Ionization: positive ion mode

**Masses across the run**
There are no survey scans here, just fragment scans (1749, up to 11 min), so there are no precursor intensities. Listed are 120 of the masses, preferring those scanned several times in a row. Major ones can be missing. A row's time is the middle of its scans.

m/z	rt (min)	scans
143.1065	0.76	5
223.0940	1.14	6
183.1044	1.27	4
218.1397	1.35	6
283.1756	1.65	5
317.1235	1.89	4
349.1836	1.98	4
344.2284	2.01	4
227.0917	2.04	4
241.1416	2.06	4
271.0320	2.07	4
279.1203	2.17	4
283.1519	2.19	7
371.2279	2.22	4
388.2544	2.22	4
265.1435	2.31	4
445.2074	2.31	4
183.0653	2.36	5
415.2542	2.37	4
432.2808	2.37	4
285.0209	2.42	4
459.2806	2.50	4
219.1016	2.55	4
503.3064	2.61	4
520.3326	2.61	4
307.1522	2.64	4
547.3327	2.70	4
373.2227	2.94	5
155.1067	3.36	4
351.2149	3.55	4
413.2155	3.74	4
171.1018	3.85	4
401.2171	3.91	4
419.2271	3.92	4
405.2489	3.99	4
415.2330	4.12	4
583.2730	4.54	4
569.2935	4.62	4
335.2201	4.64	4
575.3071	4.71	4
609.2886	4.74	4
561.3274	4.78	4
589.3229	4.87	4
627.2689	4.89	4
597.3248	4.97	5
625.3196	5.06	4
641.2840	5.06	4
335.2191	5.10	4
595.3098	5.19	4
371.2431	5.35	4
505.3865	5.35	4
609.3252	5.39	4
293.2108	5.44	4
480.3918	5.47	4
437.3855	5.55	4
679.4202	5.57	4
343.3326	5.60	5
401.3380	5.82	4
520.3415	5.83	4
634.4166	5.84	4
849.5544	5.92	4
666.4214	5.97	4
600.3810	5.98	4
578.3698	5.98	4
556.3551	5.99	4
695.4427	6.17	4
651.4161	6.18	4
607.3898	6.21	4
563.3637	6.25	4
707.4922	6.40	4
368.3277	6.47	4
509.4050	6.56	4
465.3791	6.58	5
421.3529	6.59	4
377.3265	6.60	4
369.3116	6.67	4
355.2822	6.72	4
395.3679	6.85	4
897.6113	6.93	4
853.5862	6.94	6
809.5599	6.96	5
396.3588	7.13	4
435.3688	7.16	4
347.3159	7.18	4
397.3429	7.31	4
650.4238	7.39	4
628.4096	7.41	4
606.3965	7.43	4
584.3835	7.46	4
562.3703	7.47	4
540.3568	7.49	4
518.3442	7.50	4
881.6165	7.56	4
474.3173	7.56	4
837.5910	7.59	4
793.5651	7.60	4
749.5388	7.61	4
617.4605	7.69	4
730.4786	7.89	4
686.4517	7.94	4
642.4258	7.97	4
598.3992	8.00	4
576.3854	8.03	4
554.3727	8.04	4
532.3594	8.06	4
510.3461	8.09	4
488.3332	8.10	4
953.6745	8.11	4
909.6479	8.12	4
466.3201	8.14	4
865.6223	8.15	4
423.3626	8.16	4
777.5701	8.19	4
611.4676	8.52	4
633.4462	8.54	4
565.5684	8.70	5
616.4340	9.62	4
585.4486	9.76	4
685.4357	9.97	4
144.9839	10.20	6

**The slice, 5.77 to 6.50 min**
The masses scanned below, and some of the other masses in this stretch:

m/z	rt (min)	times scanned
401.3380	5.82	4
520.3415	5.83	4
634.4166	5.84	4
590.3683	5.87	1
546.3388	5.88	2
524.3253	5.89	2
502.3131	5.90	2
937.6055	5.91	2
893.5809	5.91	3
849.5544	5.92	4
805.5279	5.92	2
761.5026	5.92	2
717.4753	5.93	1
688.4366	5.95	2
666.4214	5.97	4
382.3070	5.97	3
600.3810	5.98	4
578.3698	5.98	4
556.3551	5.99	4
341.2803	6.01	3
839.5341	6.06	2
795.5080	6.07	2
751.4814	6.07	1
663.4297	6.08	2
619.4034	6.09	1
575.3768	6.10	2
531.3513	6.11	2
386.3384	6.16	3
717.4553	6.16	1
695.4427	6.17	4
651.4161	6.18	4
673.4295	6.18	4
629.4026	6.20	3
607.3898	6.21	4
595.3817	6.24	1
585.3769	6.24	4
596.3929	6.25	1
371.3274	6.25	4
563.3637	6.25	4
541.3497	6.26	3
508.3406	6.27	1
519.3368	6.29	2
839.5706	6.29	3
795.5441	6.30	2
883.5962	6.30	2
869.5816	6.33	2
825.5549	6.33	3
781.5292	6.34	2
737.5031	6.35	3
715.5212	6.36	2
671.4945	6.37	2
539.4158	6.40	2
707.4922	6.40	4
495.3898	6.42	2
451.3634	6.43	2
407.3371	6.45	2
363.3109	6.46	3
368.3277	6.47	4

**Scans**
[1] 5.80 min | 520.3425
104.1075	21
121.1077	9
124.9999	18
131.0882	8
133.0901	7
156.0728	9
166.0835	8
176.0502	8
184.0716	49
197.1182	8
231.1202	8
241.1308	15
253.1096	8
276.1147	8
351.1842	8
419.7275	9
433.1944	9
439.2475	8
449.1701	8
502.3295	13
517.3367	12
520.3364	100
LPC 18:2, C26H50NO7P, [M+H]+; lysophosphatidylcholine by its class-specific fragments.
Peaks: 104.1075 C5H14NO+ | 124.9999 C2H6O4P+ | 241.1308 C12H19NO4+• | 502.3295 C26H49NO6P+ loss of H2O | 520.3364 C26H51NO7P+ precursor

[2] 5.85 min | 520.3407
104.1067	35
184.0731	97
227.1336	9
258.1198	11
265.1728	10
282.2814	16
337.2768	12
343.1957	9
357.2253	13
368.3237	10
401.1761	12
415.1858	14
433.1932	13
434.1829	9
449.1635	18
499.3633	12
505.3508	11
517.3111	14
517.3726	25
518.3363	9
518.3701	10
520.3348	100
Level 3: LPC 18:2 | C26H50NO7P | [M+H]+.
Peaks: 104.1067 C5H14NO+ | 184.0731 C5H15NO4P+ | 337.2768 C24H35N+• | 520.3348 C26H51NO7P+ precursor

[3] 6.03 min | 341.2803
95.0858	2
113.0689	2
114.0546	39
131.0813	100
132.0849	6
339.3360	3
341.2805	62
Likely formula C19H36N2O3 ([M+H]+, ion C19H37N2O3+).
Ranked candidates for C19H36N2O3 [M+H]+: CCCCCCCCCCCCCC(=O)NCCN1CCOC1=O (in silico) 0.16 | other 0.84
Peaks: 114.0546 C5H8NO2+ | 131.0813 C5H11N2O2+ | 341.2805 C19H37N2O3+ precursor

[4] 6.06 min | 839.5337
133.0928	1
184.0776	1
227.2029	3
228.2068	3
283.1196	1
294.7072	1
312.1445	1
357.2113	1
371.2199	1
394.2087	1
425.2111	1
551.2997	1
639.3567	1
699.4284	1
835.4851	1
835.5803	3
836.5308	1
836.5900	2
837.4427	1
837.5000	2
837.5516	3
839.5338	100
Tentative composition C40H80NaO16+. This ion alone may not settle the call.

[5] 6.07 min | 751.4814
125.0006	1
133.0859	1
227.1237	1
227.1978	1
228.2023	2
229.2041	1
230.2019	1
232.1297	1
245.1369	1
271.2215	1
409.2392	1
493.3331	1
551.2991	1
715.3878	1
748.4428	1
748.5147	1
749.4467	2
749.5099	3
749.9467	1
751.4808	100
Tentative composition C36H72NaO14+. A better scan would help confirm this.

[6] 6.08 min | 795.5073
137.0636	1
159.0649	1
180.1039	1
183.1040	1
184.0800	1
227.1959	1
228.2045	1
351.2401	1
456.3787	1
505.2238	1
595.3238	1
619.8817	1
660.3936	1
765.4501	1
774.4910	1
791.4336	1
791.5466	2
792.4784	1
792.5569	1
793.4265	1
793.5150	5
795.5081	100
The ion is C38H76NaO15+. This ion alone may not settle the call.

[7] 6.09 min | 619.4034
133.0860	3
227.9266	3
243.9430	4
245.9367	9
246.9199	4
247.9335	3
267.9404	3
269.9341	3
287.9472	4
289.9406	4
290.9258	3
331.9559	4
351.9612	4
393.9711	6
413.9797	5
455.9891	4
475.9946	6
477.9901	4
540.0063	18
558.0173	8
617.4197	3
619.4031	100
Tentative composition C30H60NaO11+. A better scan would help confirm this.

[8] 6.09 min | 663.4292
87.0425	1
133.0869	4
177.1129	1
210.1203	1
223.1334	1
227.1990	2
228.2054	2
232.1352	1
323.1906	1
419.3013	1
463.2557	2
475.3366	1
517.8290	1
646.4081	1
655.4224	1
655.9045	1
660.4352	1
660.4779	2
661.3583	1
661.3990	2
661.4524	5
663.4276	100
Tentative composition C32H64NaO12+. This ion alone may not settle the call.

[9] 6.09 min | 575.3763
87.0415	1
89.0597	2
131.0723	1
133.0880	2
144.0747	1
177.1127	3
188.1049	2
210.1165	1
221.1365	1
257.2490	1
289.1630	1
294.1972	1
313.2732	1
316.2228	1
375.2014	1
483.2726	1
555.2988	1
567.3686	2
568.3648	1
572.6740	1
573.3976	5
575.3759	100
Tentative composition C28H56NaO10+.

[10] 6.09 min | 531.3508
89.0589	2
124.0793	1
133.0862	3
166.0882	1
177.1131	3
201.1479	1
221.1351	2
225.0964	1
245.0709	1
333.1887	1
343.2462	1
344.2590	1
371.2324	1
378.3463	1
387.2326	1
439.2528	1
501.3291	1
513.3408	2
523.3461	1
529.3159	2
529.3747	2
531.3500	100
Tentative composition C26H52NaO9+. This ion alone may not settle the call.

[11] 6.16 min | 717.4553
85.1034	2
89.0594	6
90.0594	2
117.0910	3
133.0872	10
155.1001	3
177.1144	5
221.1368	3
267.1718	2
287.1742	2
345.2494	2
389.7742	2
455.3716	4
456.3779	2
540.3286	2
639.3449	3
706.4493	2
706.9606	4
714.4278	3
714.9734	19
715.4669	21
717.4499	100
By mass alone: 117.0910 C6H13O2+, 89.0594 C4H9O2+. No formula scored well. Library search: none.

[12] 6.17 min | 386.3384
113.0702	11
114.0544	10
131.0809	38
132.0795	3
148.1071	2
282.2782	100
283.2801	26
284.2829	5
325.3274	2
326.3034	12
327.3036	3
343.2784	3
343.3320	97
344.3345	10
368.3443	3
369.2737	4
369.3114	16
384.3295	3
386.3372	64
Likely formula C21H43N3O3 ([M+H]+, ion C21H44N3O3+).
Ranked candidates for C21H43N3O3 [M+H]+: CCCCCCCCCCCCCCCC(=O)NCCN(CCO)C(N)=O (in silico) 0.21 | other 0.79
Peaks: 113.0702 C5H9N2O+ | 114.0544 C5H8NO2+ | 131.0809 C5H11N2O2+ | 282.2782 C18H36NO+ loss of C3H8N2O2 | 326.3034 C20H40NO2+ loss of CH4N2O | 343.3320 C20H43N2O2+ loss of HNCO | 369.3114 C21H41N2O3+ loss of NH3 | 386.3372 C21H44N3O3+ precursor

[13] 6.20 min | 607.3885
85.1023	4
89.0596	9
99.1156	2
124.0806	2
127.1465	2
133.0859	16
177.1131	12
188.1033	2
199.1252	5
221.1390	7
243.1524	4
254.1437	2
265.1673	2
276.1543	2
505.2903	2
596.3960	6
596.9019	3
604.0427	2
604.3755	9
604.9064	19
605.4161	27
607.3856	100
By mass alone: 89.0596 C4H9O2+. No formula scored well. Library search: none.

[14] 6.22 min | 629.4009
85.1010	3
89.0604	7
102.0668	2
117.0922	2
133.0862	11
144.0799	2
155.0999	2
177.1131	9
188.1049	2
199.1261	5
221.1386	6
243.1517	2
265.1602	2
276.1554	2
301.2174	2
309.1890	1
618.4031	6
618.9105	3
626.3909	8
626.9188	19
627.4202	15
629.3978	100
By mass alone: 144.0799 C10H10N+, 85.1010 C6H13+. No formula scored well. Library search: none.

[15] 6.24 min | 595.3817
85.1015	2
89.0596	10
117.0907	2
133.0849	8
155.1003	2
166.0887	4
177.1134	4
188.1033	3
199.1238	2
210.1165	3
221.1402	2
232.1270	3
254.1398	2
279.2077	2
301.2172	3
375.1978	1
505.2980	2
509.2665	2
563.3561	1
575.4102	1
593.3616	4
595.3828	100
Tentative composition C33H55O9+. A better scan would help confirm this.

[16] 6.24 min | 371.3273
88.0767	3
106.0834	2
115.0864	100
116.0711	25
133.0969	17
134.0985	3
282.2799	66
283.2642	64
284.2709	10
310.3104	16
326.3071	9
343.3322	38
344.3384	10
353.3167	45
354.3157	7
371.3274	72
The ion is C21H43N2O3+.
Peaks: 115.0864 C5H11N2O+ | 116.0711 C5H10NO2+ | 282.2799 C18H36NO+ loss of C3H7NO2 | 310.3104 C20H40NO+ loss of CH3NO2 | 343.3322 C20H43N2O2+ loss of CO | 353.3167 C21H41N2O2+ loss of H2O | 371.3274 C21H43N2O3+ precursor

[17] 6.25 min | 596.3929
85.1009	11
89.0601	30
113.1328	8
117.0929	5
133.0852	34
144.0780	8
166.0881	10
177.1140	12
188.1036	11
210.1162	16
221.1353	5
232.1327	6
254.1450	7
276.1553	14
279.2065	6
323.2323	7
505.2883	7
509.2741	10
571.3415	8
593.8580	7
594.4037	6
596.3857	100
By mass alone: 113.1328 C8H17+, 89.0601 C4H9O2+, 85.1009 C6H13+. No formula scored well. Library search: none.

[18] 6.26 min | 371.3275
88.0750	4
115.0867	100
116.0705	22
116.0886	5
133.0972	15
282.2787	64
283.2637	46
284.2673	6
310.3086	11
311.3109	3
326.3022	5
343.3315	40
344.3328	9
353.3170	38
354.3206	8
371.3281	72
The ion is C21H43N2O3+.
Peaks: 88.0750 C4H10NO+ | 115.0867 C5H11N2O+ | 116.0705 C5H10NO2+ | 282.2787 C18H36NO+ loss of C3H7NO2 | 283.2637 C18H35O2+ loss of C3H8N2O | 310.3086 C20H40NO+ loss of CH3NO2 | 343.3315 C20H43N2O2+ loss of CO | 353.3170 C21H41N2O2+ loss of H2O | 371.3281 C21H43N2O3+ precursor

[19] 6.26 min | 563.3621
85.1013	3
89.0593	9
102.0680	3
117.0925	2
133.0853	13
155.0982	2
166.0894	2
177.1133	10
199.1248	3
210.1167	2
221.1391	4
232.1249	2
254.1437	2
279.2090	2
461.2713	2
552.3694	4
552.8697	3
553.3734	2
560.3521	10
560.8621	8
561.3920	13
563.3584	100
By mass alone: 89.0593 C4H9O2+, 85.1013 C6H13+. No formula scored well. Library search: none.

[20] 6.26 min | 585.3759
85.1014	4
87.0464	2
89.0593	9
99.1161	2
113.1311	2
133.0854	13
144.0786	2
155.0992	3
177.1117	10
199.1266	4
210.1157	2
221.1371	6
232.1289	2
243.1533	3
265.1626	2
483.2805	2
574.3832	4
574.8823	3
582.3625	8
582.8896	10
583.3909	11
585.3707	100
By mass alone: 99.1161 C7H15+, 89.0593 C4H9O2+, 85.1014 C6H13+. No formula scored well. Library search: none.

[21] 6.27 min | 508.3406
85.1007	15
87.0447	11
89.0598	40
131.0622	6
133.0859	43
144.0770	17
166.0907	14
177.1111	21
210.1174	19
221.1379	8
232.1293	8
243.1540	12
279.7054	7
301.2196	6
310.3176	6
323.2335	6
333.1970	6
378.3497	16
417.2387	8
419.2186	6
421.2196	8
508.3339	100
By mass alone: 89.0598 C4H9O2+, 87.0447 C4H7O2+, 85.1007 C6H13+. No formula scored well. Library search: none.

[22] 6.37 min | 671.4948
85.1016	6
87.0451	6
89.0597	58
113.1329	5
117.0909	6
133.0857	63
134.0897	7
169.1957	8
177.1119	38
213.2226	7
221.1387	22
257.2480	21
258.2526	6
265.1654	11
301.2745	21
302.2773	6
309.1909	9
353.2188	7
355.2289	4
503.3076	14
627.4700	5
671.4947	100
Likely formula C34H70O12 ([M+H]+, ion C34H71O12+). Class: Organooxygen compounds.
Ranked candidates for C34H70O12 [M+H]+: CCCCCCCCCCCCOCCOCCOCCOCCOCCOCCOCCOCCOCCOCCOCCO 0.45 | other 0.55
Peaks: 85.1016 C6H13+ | 89.0597 C4H9O2+ | 113.1329 C8H17+ | 117.0909 C6H13O2+ | 169.1957 C12H25+ | 221.1387 C10H21O5+ | 257.2480 C16H33O2+ | 301.2745 C18H37O3+ | 309.1909 C14H29O7+ | 503.3076 C22H47O12+ loss of C12H24 | 671.4947 C34H71O12+ precursor

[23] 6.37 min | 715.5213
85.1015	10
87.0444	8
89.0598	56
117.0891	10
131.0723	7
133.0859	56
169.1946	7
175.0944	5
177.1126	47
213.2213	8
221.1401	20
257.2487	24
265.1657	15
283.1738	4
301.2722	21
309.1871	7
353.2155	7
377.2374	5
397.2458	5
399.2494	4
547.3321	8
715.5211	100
Likely formula C36H74O13 ([M+H]+, ion C36H75O13+).
Peaks: 85.1015 C6H13+ | 87.0444 C4H7O2+ | 89.0598 C4H9O2+ | 169.1946 C12H25+ | 213.2213 C14H29O+ | 283.1738 C12H27O7+ | 301.2722 C18H37O3+ | 353.2155 C16H33O8+ | 547.3321 C24H51O13+ loss of C12H24 | 715.5211 C36H75O13+ precursor

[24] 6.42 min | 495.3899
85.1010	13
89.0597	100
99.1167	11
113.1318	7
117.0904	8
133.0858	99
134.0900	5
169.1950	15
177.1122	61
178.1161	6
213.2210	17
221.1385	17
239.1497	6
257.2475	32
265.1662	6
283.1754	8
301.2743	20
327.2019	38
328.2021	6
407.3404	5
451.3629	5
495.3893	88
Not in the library, but it fragments like Laureth-5 (CCCCCCCCCCCCOCCOCCOCCOCCOCCO) offset by +88.0524 = +C4H8O2. 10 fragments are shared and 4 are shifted. Likely C26H54O8, observed as [M+H]+. Treat the relationship as a lead only.
Peaks: 85.1010 C6H13+ | 89.0597 C4H9O2+ | 99.1167 C7H15+ | 113.1318 C8H17+ | 117.0904 C6H13O2+ | 169.1950 C12H25+ | 221.1385 C10H21O5+ | 257.2475 C16H33O2+ | 283.1754 C12H27O7+ | 327.2019 C14H31O8+ loss of C12H24 | 495.3893 C26H55O8+ precursor

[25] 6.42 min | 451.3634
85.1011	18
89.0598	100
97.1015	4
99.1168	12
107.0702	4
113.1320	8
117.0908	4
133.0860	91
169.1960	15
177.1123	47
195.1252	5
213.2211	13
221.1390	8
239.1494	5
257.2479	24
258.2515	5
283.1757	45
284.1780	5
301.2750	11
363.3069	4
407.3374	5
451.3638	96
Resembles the [M+H]+ spectrum of Laureth-5 (CCCCCCCCCCCCOCCOCCOCCOCCOCCO, m/z 407.3367); the precursor differs by +C2H4O. 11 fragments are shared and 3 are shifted. Ion C24H51O7+, neutral C24H50O7. The scaffold is a hypothesis.
Peaks: 85.1011 C6H13+ | 97.1015 C7H13+ | 99.1168 C7H15+ | 113.1320 C8H17+ | 117.0908 C6H13O2+ | 213.2211 C14H29O+ | 239.1494 C10H23O6+ | 283.1757 C12H27O7+ loss of C12H24 | 407.3374 C22H47O6+ loss of C2H4O | 451.3638 C24H51O7+ precursor

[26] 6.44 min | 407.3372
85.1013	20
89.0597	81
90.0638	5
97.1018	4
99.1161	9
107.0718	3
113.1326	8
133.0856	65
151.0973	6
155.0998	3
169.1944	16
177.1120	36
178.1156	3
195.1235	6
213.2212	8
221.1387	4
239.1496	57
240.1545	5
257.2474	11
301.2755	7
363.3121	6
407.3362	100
Neutral formula C22H46O6 ([M+H]+); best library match Laureth-5, SMILES CCCCCCCCCCCCOCCOCCOCCOCCOCCO. Chain isomers are possible.
Peaks: 85.1013 C6H13+ | 97.1018 C7H13+ | 99.1161 C7H15+ | 113.1326 C8H17+ | 169.1944 C12H25+ | 239.1496 C10H23O6+ loss of C12H24 | 407.3362 C22H47O6+ precursor

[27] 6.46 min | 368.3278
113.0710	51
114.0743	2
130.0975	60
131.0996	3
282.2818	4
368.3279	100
Likely formula C21H41N3O2 ([M+H]+, ion C21H42N3O2+).
Ranked candidates for C21H41N3O2 [M+H]+: CCCCCCCCCCCCCCCC(=O)NCCN1CCNC1=O (in silico) 0.24 | other 0.76
Peaks: 113.0710 C5H9N2O+ | 130.0975 C5H12N3O+ | 368.3279 C21H42N3O2+ precursor

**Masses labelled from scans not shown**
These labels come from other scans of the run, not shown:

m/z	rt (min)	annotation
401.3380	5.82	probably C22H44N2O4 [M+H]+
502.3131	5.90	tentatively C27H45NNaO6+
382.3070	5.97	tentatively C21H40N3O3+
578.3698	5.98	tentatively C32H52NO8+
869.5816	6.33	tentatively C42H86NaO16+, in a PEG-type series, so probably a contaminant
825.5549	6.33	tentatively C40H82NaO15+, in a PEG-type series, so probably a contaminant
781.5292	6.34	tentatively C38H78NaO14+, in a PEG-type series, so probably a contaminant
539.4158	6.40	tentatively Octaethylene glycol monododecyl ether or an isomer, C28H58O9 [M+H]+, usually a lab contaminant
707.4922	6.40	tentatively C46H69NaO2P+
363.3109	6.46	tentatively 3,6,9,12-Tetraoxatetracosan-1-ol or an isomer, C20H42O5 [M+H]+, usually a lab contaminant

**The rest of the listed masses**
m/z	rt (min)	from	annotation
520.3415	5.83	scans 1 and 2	LPC 18:2, C26H50NO7P [M+H]+
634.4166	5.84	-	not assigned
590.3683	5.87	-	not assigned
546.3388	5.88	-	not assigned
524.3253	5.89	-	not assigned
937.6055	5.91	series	likely a PEG-type polymer or detergent, in a series 44.026 Da apart in neutral mass
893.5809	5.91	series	likely a PEG-type polymer or detergent, in a series 44.026 Da apart in neutral mass
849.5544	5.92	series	likely a PEG-type polymer or detergent, in a series 44.026 Da apart in neutral mass
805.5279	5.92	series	likely a PEG-type polymer or detergent, in a series 44.026 Da apart in neutral mass
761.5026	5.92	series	likely a PEG-type polymer or detergent, in a series 44.026 Da apart in neutral mass
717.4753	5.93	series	likely a PEG-type polymer or detergent, in a series 44.026 Da apart in neutral mass
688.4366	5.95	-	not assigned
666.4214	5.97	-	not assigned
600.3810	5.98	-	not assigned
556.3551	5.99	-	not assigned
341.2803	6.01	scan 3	probably C19H36N2O3 [M+H]+
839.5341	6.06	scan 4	tentatively C40H80NaO16+
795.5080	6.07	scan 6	probably C38H76NaO15+
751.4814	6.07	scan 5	tentatively C36H72NaO14+
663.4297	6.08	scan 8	tentatively C32H64NaO12+
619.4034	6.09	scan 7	tentatively C30H60NaO11+
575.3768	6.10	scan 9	tentatively C28H56NaO10+
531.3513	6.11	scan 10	tentatively C26H52NaO9+
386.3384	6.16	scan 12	probably C21H43N3O3 [M+H]+
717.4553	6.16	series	likely a PEG-type polymer or detergent, in a series 44.026 Da apart in neutral mass
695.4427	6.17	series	likely a PEG-type polymer or detergent, in a series 44.026 Da apart in neutral mass
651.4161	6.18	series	likely a PEG-type polymer or detergent, in a series 44.026 Da apart in neutral mass
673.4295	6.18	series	likely a PEG-type polymer or detergent, in a series 44.026 Da apart in neutral mass
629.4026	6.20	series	likely a PEG-type polymer or detergent, in a series 44.026 Da apart in neutral mass
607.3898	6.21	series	likely a PEG-type polymer or detergent, in a series 44.026 Da apart in neutral mass
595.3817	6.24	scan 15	tentatively C33H55O9+
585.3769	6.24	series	likely a PEG-type polymer or detergent, in a series 44.026 Da apart in neutral mass
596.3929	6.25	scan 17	not assigned
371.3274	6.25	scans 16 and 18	C21H43N2O3+
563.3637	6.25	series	likely a PEG-type polymer or detergent, in a series 44.026 Da apart in neutral mass
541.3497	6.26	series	likely a PEG-type polymer or detergent, in a series 44.026 Da apart in neutral mass
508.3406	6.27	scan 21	not assigned
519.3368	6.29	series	likely a PEG-type polymer or detergent, in a series 44.026 Da apart in neutral mass
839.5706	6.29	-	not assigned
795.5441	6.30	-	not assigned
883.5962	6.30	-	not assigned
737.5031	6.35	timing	probably [M+Na]+ of the molecule that gives 715.5212 (C36H74O13), in a PEG-type series, so probably a contaminant
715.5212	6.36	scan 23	probably C36H74O13 [M+H]+, in a PEG-type series, so probably a contaminant
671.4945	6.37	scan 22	probably C34H70O12 [M+H]+, in a PEG-type series, so probably a contaminant
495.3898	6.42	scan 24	probably C26H54O8 [M+H]+, in a PEG-type series, so probably a contaminant
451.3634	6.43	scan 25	probably C24H50O7 [M+H]+, in a PEG-type series, so probably a contaminant
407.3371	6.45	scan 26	putatively Laureth-5 or an isomer, C22H46O6 [M+H]+, usually a lab contaminant
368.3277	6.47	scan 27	probably C21H41N3O2 [M+H]+

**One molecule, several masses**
- At 6.36 min, 2 masses probably come from one molecule, C36H74O13, in a PEG-type series, so probably a contaminant: 715.5212 [M+H]+ and 737.5031 [M+Na]+.